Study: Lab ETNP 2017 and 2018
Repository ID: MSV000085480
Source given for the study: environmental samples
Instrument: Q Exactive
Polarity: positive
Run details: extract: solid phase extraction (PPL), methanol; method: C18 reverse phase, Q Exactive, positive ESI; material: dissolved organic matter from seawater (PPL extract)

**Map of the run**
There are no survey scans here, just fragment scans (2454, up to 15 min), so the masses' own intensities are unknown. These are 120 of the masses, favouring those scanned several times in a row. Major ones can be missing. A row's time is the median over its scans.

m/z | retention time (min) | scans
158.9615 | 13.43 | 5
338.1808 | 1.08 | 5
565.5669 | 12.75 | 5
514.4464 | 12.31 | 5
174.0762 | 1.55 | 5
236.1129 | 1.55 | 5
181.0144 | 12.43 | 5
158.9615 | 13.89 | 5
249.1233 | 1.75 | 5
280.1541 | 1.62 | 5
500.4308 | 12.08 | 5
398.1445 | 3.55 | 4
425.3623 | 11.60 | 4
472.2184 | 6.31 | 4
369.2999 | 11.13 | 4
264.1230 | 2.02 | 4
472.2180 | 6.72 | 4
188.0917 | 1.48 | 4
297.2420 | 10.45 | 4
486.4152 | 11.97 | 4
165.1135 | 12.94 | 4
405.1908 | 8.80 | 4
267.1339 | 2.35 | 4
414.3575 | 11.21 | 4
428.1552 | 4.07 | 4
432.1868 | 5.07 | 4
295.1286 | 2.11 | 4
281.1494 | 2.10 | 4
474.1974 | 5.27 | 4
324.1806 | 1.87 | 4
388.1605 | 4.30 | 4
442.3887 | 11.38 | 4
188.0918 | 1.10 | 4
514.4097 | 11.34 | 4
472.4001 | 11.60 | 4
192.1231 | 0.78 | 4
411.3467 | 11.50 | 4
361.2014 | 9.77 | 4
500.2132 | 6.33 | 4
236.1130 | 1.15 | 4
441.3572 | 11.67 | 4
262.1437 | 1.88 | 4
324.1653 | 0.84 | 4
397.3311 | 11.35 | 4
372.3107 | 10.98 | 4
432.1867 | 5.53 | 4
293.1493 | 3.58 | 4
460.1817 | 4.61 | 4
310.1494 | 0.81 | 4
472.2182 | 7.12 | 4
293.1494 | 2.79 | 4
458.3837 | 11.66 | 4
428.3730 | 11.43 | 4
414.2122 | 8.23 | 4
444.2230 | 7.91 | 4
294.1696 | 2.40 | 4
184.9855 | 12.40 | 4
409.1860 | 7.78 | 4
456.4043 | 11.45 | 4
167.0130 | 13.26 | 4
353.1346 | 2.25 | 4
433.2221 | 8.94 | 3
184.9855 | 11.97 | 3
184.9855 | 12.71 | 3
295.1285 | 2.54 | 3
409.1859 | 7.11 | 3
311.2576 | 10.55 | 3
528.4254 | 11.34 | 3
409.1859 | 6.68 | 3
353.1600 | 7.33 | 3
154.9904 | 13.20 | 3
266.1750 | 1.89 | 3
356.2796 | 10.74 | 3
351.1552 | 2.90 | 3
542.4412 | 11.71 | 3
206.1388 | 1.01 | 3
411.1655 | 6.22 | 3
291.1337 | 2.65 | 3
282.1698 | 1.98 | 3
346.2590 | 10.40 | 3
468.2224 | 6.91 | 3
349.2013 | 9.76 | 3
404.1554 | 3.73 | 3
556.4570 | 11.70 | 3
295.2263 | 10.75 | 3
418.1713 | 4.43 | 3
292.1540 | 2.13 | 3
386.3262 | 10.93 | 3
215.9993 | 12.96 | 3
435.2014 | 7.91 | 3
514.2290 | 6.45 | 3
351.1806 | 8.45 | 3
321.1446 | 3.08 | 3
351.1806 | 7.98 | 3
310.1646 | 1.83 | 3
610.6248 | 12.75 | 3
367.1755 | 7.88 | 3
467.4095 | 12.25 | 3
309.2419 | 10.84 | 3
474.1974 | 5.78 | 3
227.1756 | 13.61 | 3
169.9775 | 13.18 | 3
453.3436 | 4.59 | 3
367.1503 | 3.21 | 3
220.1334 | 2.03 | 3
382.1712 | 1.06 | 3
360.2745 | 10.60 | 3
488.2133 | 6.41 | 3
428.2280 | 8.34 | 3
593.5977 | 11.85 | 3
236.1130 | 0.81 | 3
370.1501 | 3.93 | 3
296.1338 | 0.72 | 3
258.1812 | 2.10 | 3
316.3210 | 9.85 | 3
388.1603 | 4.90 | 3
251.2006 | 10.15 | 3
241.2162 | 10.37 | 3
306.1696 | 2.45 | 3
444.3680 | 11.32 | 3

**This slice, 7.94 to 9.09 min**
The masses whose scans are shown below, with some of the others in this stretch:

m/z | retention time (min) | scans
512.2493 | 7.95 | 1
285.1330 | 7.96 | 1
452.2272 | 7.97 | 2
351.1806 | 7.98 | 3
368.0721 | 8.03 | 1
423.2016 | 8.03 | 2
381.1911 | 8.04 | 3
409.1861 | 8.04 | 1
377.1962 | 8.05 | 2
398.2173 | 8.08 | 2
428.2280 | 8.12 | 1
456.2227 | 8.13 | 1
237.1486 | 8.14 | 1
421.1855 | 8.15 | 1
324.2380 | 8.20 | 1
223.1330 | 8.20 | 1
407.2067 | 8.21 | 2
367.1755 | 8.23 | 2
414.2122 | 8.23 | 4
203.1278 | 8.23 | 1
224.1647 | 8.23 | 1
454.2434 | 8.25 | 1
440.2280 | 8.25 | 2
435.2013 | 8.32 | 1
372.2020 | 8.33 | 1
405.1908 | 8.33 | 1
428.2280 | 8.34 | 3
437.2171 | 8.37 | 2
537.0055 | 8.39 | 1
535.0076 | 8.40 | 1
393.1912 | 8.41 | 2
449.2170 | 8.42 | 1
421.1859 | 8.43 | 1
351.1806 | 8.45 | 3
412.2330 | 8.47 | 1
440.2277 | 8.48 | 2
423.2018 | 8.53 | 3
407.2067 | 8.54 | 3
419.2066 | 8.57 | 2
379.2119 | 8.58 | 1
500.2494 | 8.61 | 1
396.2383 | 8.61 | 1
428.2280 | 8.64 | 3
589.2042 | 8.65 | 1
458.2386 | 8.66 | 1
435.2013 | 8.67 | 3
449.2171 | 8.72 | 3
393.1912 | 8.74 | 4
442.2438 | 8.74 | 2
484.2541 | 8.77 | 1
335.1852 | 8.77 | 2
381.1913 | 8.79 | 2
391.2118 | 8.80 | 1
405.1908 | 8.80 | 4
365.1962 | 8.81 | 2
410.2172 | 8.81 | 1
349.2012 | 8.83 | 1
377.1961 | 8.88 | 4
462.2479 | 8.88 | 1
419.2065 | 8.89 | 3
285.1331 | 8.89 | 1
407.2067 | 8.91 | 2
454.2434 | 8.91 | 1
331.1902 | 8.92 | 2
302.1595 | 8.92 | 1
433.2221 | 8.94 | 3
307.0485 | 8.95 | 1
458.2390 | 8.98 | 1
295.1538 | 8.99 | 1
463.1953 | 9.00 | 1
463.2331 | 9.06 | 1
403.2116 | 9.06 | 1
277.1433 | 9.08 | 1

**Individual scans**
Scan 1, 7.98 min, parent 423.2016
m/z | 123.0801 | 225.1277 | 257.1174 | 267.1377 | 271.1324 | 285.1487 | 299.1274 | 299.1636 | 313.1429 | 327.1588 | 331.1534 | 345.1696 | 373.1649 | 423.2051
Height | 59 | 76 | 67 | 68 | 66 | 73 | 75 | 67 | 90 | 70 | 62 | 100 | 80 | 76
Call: Likely formula C22H30O8 ([M+H]+, ion C22H31O8+). Estimated probability 0.88.
Assigned peaks:
  123.0801: C8H11O+
  225.1277: C16H17O+
  257.1174: C16H17O3+
  271.1324: C17H19O3+
  285.1487: C18H21O3+
  299.1636: C19H23O3+
  313.1429: C19H21O4+
  327.1588: C20H23O4+
  331.1534: C19H23O5+
  345.1696: C20H25O5+
  373.1649: C21H25O6+
  423.2051: C22H31O8+ precursor

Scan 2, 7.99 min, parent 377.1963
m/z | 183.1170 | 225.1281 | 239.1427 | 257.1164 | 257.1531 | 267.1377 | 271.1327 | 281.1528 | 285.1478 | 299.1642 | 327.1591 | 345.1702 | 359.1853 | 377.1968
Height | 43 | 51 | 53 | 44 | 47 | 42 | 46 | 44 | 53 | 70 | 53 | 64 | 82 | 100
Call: Likely formula C21H28O6 ([M+H]+, ion C21H29O6+). Estimated probability 0.88.
Assigned peaks:
  183.1170: C14H15+
  225.1281: C16H17O+
  239.1427: C17H19O+
  257.1164: C16H17O3+
  257.1531: C17H21O2+
  267.1377: C18H19O2+
  271.1327: C17H19O3+
  281.1528: C19H21O2+
  285.1478: C18H21O3+
  299.1642: C19H23O3+
  327.1591: C20H23O4+
  345.1702: C20H25O5+
  359.1853: C21H27O5+
  377.1968: C21H29O6+ precursor

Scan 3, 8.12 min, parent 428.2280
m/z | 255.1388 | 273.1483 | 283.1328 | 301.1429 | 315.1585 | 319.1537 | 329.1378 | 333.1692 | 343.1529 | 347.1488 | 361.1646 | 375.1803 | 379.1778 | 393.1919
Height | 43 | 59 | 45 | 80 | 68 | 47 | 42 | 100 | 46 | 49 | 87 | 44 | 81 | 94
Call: Likely calcium adduct ion: CaC18H39NO6Na+. Estimated probability 0.62.

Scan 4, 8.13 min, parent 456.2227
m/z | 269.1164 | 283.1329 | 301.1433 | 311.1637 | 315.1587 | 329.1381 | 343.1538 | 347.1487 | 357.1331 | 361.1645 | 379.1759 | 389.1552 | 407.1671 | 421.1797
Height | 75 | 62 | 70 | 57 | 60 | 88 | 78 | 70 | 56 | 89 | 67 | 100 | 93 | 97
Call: Likely formula C22H30O9 ([M+NH4]+, ion C22H34NO9+). Estimated probability 0.96.
Assigned peaks:
  311.1637: C20H23O3+
  315.1587: C19H23O4+
  329.1381: C19H21O5+
  343.1538: C20H23O5+
  347.1487: C19H23O6+
  357.1331: C20H21O6+
  361.1645: C20H25O6+
  379.1759: C20H27O7+

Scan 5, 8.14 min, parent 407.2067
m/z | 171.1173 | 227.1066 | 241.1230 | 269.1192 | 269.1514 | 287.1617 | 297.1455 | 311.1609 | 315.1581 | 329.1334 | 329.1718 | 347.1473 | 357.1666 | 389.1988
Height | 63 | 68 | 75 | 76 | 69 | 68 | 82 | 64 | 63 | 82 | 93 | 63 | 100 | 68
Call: The ion is C22H31O7+. A better scan would help confirm this.

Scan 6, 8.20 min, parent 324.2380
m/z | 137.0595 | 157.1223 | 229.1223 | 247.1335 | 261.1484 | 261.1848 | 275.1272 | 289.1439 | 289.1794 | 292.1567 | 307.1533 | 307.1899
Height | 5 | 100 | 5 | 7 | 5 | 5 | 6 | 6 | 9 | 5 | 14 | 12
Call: Likely formula C15H30O6 ([M+NH4]+, ion C15H34NO6+). Estimated probability 0.96.
Assigned peaks:
  137.0595: C8H9O2+
  157.1223: C9H17O2+

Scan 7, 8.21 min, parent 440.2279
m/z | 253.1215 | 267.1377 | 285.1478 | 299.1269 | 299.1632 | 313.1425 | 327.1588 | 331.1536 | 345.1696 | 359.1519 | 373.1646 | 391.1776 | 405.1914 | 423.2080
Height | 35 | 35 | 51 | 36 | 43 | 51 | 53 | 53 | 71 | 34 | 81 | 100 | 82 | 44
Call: The ion is C22H34NO8+. Estimated probability 1.00.
Assigned peaks:
  299.1632: C19H23O3+
  313.1425: C19H21O4+
  327.1588: C20H23O4+
  331.1536: C19H23O5+
  345.1696: C20H25O5+
  373.1646: C21H25O6+
  405.1914: C22H29O7+

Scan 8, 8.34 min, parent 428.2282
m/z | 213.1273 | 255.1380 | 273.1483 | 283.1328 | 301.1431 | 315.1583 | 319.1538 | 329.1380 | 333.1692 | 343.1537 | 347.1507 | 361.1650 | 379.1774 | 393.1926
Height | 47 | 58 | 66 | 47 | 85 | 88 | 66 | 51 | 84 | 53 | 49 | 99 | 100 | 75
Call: Likely formula C21H30O8 ([M+NH4]+, ion C21H34NO8+). Estimated probability 0.97.
Assigned peaks:
  213.1273: C15H17O+
  283.1328: C18H19O3+
  301.1431: C18H21O4+
  315.1583: C19H23O4+
  319.1538: C18H23O5+
  329.1380: C19H21O5+
  333.1692: C19H25O5+
  343.1537: C20H23O5+
  347.1507: C19H23O6+
  361.1650: C20H25O6+
  393.1926: C21H29O7+

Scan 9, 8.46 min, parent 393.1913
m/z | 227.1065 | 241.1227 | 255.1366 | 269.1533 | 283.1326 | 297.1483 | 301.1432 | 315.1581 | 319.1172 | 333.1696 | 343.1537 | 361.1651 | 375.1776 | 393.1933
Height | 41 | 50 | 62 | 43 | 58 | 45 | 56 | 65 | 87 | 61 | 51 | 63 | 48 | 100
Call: Likely formula C21H28O7 ([M+H]+, ion C21H29O7+). Estimated probability 0.86.
Assigned peaks:
  227.1065: C15H15O2+
  241.1227: C16H17O2+
  255.1366: C17H19O2+
  269.1533: C18H21O2+
  283.1326: C18H19O3+
  297.1483: C19H21O3+
  301.1432: C18H21O4+
  315.1581: C19H23O4+
  319.1172: C17H19O6+
  333.1696: C19H25O5+
  343.1537: C20H23O5+
  361.1651: C20H25O6+
  393.1933: C21H29O7+ precursor

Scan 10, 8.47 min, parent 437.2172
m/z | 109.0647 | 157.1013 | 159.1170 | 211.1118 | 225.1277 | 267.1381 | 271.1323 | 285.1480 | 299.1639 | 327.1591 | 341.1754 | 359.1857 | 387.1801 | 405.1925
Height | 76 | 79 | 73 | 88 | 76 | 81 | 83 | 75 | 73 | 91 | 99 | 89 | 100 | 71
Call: Likely formula C23H32O8 ([M+H]+, ion C23H33O8+). Estimated probability 0.83.
Assigned peaks:
  109.0647: C7H9O+
  157.1013: C12H13+
  159.1170: C12H15+
  211.1118: C15H15O+
  225.1277: C16H17O+
  271.1323: C17H19O3+
  285.1480: C18H21O3+
  299.1639: C19H23O3+
  327.1591: C20H23O4+
  341.1754: C21H25O4+
  359.1857: C21H27O5+
  387.1801: C22H27O6+
  405.1925: C22H29O7+

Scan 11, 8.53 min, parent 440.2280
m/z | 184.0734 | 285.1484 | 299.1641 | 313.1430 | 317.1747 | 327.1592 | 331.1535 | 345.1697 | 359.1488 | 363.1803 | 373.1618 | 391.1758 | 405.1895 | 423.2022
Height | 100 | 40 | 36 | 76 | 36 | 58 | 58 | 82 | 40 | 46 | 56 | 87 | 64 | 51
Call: Losses from the precursor: NH3 to 423.2022, H2O + NH3 to 405.1895.

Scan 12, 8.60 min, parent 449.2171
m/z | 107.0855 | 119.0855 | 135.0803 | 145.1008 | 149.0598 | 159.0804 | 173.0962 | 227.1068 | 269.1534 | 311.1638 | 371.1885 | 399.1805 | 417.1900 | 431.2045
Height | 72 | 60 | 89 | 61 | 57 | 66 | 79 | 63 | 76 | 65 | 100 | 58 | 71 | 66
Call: Ion formula probably C24H33O8+. Estimated probability 0.81.
Assigned peaks:
  107.0855: C8H11+
  119.0855: C9H11+
  135.0803: C9H11O+
  145.1008: C11H13+
  149.0598: C9H9O2+
  159.0804: C11H11O+
  173.0962: C12H13O+
  227.1068: C15H15O2+
  269.1534: C18H21O2+
  311.1638: C20H23O3+
  399.1805: C23H27O6+
  417.1900: C23H29O7+
  431.2045: C24H31O7+

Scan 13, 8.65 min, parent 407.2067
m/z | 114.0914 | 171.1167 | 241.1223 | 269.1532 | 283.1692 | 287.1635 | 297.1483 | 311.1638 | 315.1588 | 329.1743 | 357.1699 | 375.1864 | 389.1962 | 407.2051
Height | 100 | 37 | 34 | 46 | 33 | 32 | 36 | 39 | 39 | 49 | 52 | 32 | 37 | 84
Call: Likely formula C22H30O7 ([M+H]+, ion C22H31O7+). Estimated probability 0.82.
Assigned peaks:
  171.1167: C13H15+
  241.1223: C16H17O2+
  269.1532: C18H21O2+
  283.1692: C19H23O2+
  287.1635: C18H23O3+
  297.1483: C19H21O3+
  311.1638: C20H23O3+
  315.1588: C19H23O4+
  329.1743: C20H25O4+
  357.1699: C21H25O5+
  389.1962: C22H29O6+
  407.2051: C22H31O7+ precursor

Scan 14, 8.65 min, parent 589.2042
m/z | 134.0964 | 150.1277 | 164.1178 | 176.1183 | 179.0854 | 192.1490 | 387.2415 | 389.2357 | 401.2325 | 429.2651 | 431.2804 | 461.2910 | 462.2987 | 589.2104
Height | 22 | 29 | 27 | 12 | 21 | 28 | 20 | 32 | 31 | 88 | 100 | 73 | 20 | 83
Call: Small ions: 164.1178 C9H14N3+, 150.1277 C10H16N+, 134.0964 C9H12N+.

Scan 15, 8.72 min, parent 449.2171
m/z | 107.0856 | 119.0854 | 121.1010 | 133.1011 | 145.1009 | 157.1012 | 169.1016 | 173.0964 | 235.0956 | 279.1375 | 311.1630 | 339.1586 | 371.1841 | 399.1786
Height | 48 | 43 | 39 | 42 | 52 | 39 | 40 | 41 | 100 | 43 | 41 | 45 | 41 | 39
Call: Ion formula probably C24H33O8+. Estimated probability 0.90.
Assigned peaks:
  107.0856: C8H11+
  119.0854: C9H11+
  121.1010: C9H13+
  133.1011: C10H13+
  145.1009: C11H13+
  157.1012: C12H13+
  169.1016: C13H13+
  173.0964: C12H13O+
  235.0956: C13H15O4+
  311.1630: C20H23O3+
  339.1586: C21H23O4+
  371.1841: C22H27O5+
  399.1786: C23H27O6+

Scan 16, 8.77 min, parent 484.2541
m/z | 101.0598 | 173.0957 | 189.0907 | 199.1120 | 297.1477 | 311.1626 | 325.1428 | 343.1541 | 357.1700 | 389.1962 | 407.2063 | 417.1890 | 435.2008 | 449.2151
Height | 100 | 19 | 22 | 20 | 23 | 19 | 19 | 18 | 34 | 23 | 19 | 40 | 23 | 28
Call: Ion formula probably C24H38NO9+. Estimated probability 0.77.
Assigned peaks:
  101.0598: C5H9O2+
  173.0957: C12H13O+
  189.0907: C12H13O2+
  199.1120: C14H15O+
  357.1700: C21H25O5+
  389.1962: C22H29O6+
  407.2063: C22H31O7+
  417.1890: C23H29O7+
  435.2008: C23H31O8+
  449.2151: C24H33O8+

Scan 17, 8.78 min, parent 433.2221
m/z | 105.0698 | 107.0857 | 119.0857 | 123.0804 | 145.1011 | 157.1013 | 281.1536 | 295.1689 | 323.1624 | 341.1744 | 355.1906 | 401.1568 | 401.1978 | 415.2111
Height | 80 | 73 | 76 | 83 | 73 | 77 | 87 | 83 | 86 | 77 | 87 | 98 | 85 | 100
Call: Likely formula C24H32O7 ([M+H]+, ion C24H33O7+). Estimated probability 0.83.
Chance of each structure for C24H32O7 [M+H]+:
  26% Chrolactomycin, C=C1C(=O)C2(OC)C(=O)OC34CC(C)C(C(=O)O)=CC3CCCC(C)CC(C)C1OC24
  3% COC(=O)CC1C2(C)C3=C(C)CCC3OC2C(O)C2C(C)(C(=O)OC)C=CC(=O)C21C (in silico)
  71% other
Assigned peaks:
  105.0698: C8H9+
  107.0857: C8H11+
  119.0857: C9H11+
  123.0804: C8H11O+
  145.1011: C11H13+
  157.1013: C12H13+
  281.1536: C19H21O2+
  295.1689: C20H23O2+
  323.1624: C21H23O3+
  341.1744: C21H25O4+
  355.1906: C22H27O4+
  401.1978: C23H29O6+
  415.2111: C24H31O6+

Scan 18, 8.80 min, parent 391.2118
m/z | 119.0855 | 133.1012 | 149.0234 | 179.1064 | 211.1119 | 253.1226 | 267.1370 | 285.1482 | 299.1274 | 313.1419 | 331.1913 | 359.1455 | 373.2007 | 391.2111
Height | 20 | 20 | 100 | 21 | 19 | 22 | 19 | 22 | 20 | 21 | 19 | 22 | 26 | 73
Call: Likely formula C22H30O6 ([M+H]+, ion C22H31O6+). Estimated probability 0.85.
Chance of each structure for C22H30O6 [M+H]+:
  45% Neoquassin, COC1=CC(C)C2CC3OC(O)CC4C(C)=C(OC)C(=O)C(C2(C)C1=O)C34C
  7% COC1=CCC2CC3OC(OC)CC4C(C)=C(OC)C(=O)C(C2(C)C1=O)C34C
  3% Picrasin D, COC1=CC(C)C2CC3OC(=O)CC4C(C)C5OCOC5C(C2(C)C1=O)C34C
  45% other
Assigned peaks:
  119.0855: C9H11+
  133.1012: C10H13+
  149.0234: C8H5O3+
  179.1064: C11H15O2+
  211.1119: C15H15O+
  285.1482: C18H21O3+
  313.1419: C19H21O4+
  331.1913: C20H27O4+
  373.2007: C22H29O5+
  391.2111: C22H31O6+ precursor

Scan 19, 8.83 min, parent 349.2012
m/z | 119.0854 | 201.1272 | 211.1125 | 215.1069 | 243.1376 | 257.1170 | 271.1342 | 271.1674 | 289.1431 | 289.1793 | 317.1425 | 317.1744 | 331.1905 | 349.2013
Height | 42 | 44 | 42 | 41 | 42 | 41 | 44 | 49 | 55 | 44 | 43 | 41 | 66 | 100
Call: Likely formula C20H28O5 ([M+H]+, ion C20H29O5+). Estimated probability 0.83.
Assigned peaks:
  119.0854: C9H11+
  201.1272: C14H17O+
  215.1069: C14H15O2+
  243.1376: C16H19O2+
  271.1342: C17H19O3+
  289.1431: C17H21O4+
  289.1793: C18H25O3+
  317.1744: C19H25O4+
  331.1905: C20H27O4+
  349.2013: C20H29O5+ precursor

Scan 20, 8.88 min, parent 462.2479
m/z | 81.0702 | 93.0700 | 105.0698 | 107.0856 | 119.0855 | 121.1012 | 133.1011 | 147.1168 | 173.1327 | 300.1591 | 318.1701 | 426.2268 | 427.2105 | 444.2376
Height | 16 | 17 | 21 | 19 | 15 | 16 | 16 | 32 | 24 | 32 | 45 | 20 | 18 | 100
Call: The ion is C25H36NO7+. Estimated probability 0.99.
Assigned peaks:
  81.0702: C6H9+
  93.0700: C7H9+
  105.0698: C8H9+
  107.0856: C8H11+
  119.0855: C9H11+
  121.1012: C9H13+
  133.1011: C10H13+
  147.1168: C11H15+
  173.1327: C13H17+
  300.1591: C18H22NO3+
  318.1701: C18H24NO4+
  426.2268: C25H32NO5+
  427.2105: C25H31O6+
  444.2376: C25H34NO6+

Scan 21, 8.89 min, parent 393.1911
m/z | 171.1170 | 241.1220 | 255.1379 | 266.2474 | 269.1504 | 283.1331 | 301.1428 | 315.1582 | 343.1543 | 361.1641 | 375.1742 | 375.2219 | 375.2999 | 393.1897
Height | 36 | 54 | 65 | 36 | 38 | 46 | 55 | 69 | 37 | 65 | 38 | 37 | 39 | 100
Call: Likely formula C21H28O7 ([M+H]+, ion C21H29O7+). Estimated probability 0.78.
Assigned peaks:
  171.1170: C13H15+
  241.1220: C16H17O2+
  255.1379: C17H19O2+
  283.1331: C18H19O3+
  301.1428: C18H21O4+
  315.1582: C19H23O4+
  343.1543: C20H23O5+
  361.1641: C20H25O6+
  393.1897: C21H29O7+ precursor

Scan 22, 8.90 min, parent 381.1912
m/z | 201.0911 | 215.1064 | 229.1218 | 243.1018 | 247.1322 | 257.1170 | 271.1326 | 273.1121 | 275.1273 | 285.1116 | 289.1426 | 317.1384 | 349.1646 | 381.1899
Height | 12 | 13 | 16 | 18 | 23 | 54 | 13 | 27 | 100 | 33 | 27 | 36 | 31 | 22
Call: Likely formula C20H28O7 ([M+H]+, ion C20H29O7+). Estimated probability 0.87.
Assigned peaks:
  201.0911: C13H13O2+
  215.1064: C14H15O2+
  229.1218: C15H17O2+
  247.1322: C15H19O3+
  271.1326: C17H19O3+
  275.1273: C16H19O4+
  285.1116: C17H17O4+
  289.1426: C17H21O4+
  317.1384: C18H21O5+
  349.1646: C19H25O6+
  381.1899: C20H29O7+ precursor

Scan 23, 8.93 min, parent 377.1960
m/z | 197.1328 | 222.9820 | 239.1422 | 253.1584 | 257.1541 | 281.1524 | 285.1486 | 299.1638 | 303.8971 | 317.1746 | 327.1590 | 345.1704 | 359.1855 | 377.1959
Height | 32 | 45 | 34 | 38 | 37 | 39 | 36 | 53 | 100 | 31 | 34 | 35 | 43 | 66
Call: Likely formula C21H28O6 ([M+H]+, ion C21H29O6+). Estimated probability 0.93.
Assigned peaks:
  197.1328: C15H17+
  239.1422: C17H19O+
  253.1584: C18H21O+
  257.1541: C17H21O2+
  281.1524: C19H21O2+
  285.1486: C18H21O3+
  299.1638: C19H23O3+
  317.1746: C19H25O4+
  327.1590: C20H23O4+
  345.1704: C20H25O5+
  359.1855: C21H27O5+
  377.1959: C21H29O6+ precursor

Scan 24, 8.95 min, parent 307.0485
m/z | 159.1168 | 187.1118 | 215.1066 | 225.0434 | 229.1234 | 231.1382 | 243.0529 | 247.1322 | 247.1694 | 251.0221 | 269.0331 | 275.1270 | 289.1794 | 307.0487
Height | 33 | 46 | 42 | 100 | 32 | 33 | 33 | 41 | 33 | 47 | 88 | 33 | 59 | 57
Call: Reads as metal adduct ion. A better scan would help confirm this. Estimated probability 0.86.

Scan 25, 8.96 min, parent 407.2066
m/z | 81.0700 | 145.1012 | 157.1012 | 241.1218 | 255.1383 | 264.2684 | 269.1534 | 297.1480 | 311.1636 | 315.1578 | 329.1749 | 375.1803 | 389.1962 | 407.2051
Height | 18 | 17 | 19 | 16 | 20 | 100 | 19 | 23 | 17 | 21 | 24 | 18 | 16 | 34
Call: Likely formula C22H30O7 ([M+H]+, ion C22H31O7+). Estimated probability 0.86.
Assigned peaks:
  81.0700: C6H9+
  145.1012: C11H13+
  157.1012: C12H13+
  241.1218: C16H17O2+
  255.1383: C17H19O2+
  269.1534: C18H21O2+
  297.1480: C19H21O3+
  311.1636: C20H23O3+
  315.1578: C19H23O4+
  329.1749: C20H25O4+
  375.1803: C21H27O6+
  389.1962: C22H29O6+
  407.2051: C22H31O7+ precursor

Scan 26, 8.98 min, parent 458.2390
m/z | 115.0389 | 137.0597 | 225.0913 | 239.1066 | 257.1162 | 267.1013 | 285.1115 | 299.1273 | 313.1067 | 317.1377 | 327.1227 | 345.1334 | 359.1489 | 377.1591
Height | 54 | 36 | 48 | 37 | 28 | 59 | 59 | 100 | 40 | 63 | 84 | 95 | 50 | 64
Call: Likely calcium adduct ion: CaC17H39N4O6Na+. Estimated probability 0.52.

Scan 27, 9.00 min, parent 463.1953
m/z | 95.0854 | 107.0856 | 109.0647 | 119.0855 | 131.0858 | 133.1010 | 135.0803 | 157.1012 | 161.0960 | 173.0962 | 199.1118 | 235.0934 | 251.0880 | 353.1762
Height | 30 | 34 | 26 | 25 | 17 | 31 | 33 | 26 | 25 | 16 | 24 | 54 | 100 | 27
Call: Small ions: 157.1012 C12H13+, 133.1010 C10H13+, 131.0858 C10H11+, 119.0855 C9H11+, 107.0856 C8H11+, 95.0854 C7H11+.

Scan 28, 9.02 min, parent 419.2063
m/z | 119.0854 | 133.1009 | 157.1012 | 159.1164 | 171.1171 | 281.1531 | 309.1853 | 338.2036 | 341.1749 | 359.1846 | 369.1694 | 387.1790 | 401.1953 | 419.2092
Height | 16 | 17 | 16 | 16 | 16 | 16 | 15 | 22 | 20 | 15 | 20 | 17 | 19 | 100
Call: Likely formula C23H30O7 ([M+H]+, ion C23H31O7+). Estimated probability 0.73.
Assigned peaks:
  119.0854: C9H11+
  133.1009: C10H13+
  157.1012: C12H13+
  159.1164: C12H15+
  171.1171: C13H15+
  281.1531: C19H21O2+
  309.1853: C21H25O2+
  341.1749: C21H25O4+
  359.1846: C21H27O5+
  369.1694: C22H25O5+
  387.1790: C22H27O6+
  401.1953: C23H29O6+
  419.2092: C23H31O7+ precursor

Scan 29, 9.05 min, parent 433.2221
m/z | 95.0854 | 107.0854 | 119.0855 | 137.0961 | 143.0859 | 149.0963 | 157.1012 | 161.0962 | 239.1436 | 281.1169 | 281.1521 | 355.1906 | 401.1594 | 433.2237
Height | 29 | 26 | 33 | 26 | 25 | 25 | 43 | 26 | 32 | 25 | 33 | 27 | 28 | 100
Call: Ion formula probably C24H33O7+. Estimated probability 0.87.
Assigned peaks:
  95.0854: C7H11+
  107.0854: C8H11+
  119.0855: C9H11+
  137.0961: C9H13O+
  143.0859: C11H11+
  149.0963: C10H13O+
  157.1012: C12H13+
  161.0962: C11H13O+
  239.1436: C17H19O+
  281.1521: C19H21O2+
  355.1906: C22H27O4+
  433.2237: C24H33O7+ precursor

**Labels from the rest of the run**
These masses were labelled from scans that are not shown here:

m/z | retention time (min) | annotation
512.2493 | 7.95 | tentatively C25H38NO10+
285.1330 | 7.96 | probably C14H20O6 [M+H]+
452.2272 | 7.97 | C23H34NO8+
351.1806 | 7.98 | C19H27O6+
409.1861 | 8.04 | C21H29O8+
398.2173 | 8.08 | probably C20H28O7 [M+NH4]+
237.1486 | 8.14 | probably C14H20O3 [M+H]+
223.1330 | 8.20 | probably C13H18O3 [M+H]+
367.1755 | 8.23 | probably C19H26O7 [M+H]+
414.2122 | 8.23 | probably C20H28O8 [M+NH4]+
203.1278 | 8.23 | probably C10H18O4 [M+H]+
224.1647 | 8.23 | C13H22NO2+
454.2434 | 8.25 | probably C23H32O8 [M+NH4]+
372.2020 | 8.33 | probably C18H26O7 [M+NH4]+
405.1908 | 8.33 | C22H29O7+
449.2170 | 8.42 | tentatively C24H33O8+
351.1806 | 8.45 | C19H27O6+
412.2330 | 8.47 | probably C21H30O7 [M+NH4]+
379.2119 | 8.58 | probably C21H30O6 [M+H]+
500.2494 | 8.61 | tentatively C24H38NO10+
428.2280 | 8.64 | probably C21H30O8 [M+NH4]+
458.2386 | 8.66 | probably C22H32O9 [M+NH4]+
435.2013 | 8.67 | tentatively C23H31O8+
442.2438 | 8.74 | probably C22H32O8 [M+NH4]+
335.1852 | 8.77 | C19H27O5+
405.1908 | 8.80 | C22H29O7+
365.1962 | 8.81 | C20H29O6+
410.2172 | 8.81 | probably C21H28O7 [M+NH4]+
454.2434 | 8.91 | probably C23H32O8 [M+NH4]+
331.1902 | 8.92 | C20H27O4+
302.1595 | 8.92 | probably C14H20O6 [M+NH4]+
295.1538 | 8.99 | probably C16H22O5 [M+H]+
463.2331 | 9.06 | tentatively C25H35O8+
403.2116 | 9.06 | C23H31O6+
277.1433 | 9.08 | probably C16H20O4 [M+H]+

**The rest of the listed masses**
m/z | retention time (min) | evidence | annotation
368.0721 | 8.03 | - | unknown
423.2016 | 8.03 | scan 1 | probably C22H30O8 [M+H]+
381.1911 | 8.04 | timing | probably [M+H]+ of the molecule that gives 398.2173 (C20H28O7)
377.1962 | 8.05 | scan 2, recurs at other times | probably C21H28O6 [M+H]+ (perhaps background, or a peak's tail)
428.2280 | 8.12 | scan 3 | probably a calcium adduct ion
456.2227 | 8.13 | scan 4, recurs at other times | probably C22H30O9 [M+NH4]+ (perhaps background, or a peak's tail)
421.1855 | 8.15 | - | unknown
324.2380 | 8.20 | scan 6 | probably C15H30O6 [M+NH4]+
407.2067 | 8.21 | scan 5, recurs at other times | probably C22H31O7+ (perhaps background, or a peak's tail)
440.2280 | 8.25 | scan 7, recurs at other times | C22H34NO8+ (perhaps background, or a peak's tail)
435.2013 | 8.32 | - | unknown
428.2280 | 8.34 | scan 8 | probably C21H30O8 [M+NH4]+
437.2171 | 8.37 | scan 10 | probably C23H32O8 [M+H]+
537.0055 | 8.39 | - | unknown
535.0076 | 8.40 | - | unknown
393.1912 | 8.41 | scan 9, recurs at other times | probably C21H28O7 [M+H]+ (perhaps background, or a peak's tail)
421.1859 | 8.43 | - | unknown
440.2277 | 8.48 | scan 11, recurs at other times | unknown (perhaps background, or a peak's tail)
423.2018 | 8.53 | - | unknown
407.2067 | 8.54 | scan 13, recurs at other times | probably C22H30O7 [M+H]+ (perhaps background, or a peak's tail)
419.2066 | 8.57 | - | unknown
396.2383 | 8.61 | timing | probably [M+NH4]+ of the molecule that gives 379.2119 (C21H30O6)
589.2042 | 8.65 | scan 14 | unknown
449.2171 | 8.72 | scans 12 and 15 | tentatively C24H33O8+
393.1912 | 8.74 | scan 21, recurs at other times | probably C21H28O7 [M+H]+ (perhaps background, or a peak's tail)
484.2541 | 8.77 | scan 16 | tentatively C24H38NO9+
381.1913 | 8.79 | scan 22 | probably C20H28O7 [M+H]+
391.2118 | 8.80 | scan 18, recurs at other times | probably C22H30O6 [M+H]+ (perhaps background, or a peak's tail)
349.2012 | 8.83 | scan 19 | probably C20H28O5 [M+H]+
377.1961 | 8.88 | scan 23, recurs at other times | probably C21H28O6 [M+H]+ (perhaps background, or a peak's tail)
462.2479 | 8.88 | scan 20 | C25H36NO7+
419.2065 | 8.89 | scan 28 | probably C23H30O7 [M+H]+
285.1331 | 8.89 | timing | probably [M+H]+ of the molecule that gives 302.1595 (C14H20O6)
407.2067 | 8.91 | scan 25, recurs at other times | probably C22H30O7 [M+H]+ (perhaps background, or a peak's tail)
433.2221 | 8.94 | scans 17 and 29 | probably C24H32O7 [M+H]+
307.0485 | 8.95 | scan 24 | probably a metal adduct ion
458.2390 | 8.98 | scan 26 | probably a calcium adduct ion
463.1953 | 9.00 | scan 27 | unknown

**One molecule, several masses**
- At 8.08 min, 2 masses probably come from one molecule, C20H28O7: 398.2173 [M+NH4]+ and 381.1911 [M+H]+.
- At 8.58 min, 2 masses probably come from one molecule, C21H30O6: 379.2119 [M+H]+ and 396.2383 [M+NH4]+.
- At 8.92 min, 2 masses probably come from one molecule, C14H20O6: 302.1595 [M+NH4]+ and 285.1331 [M+H]+.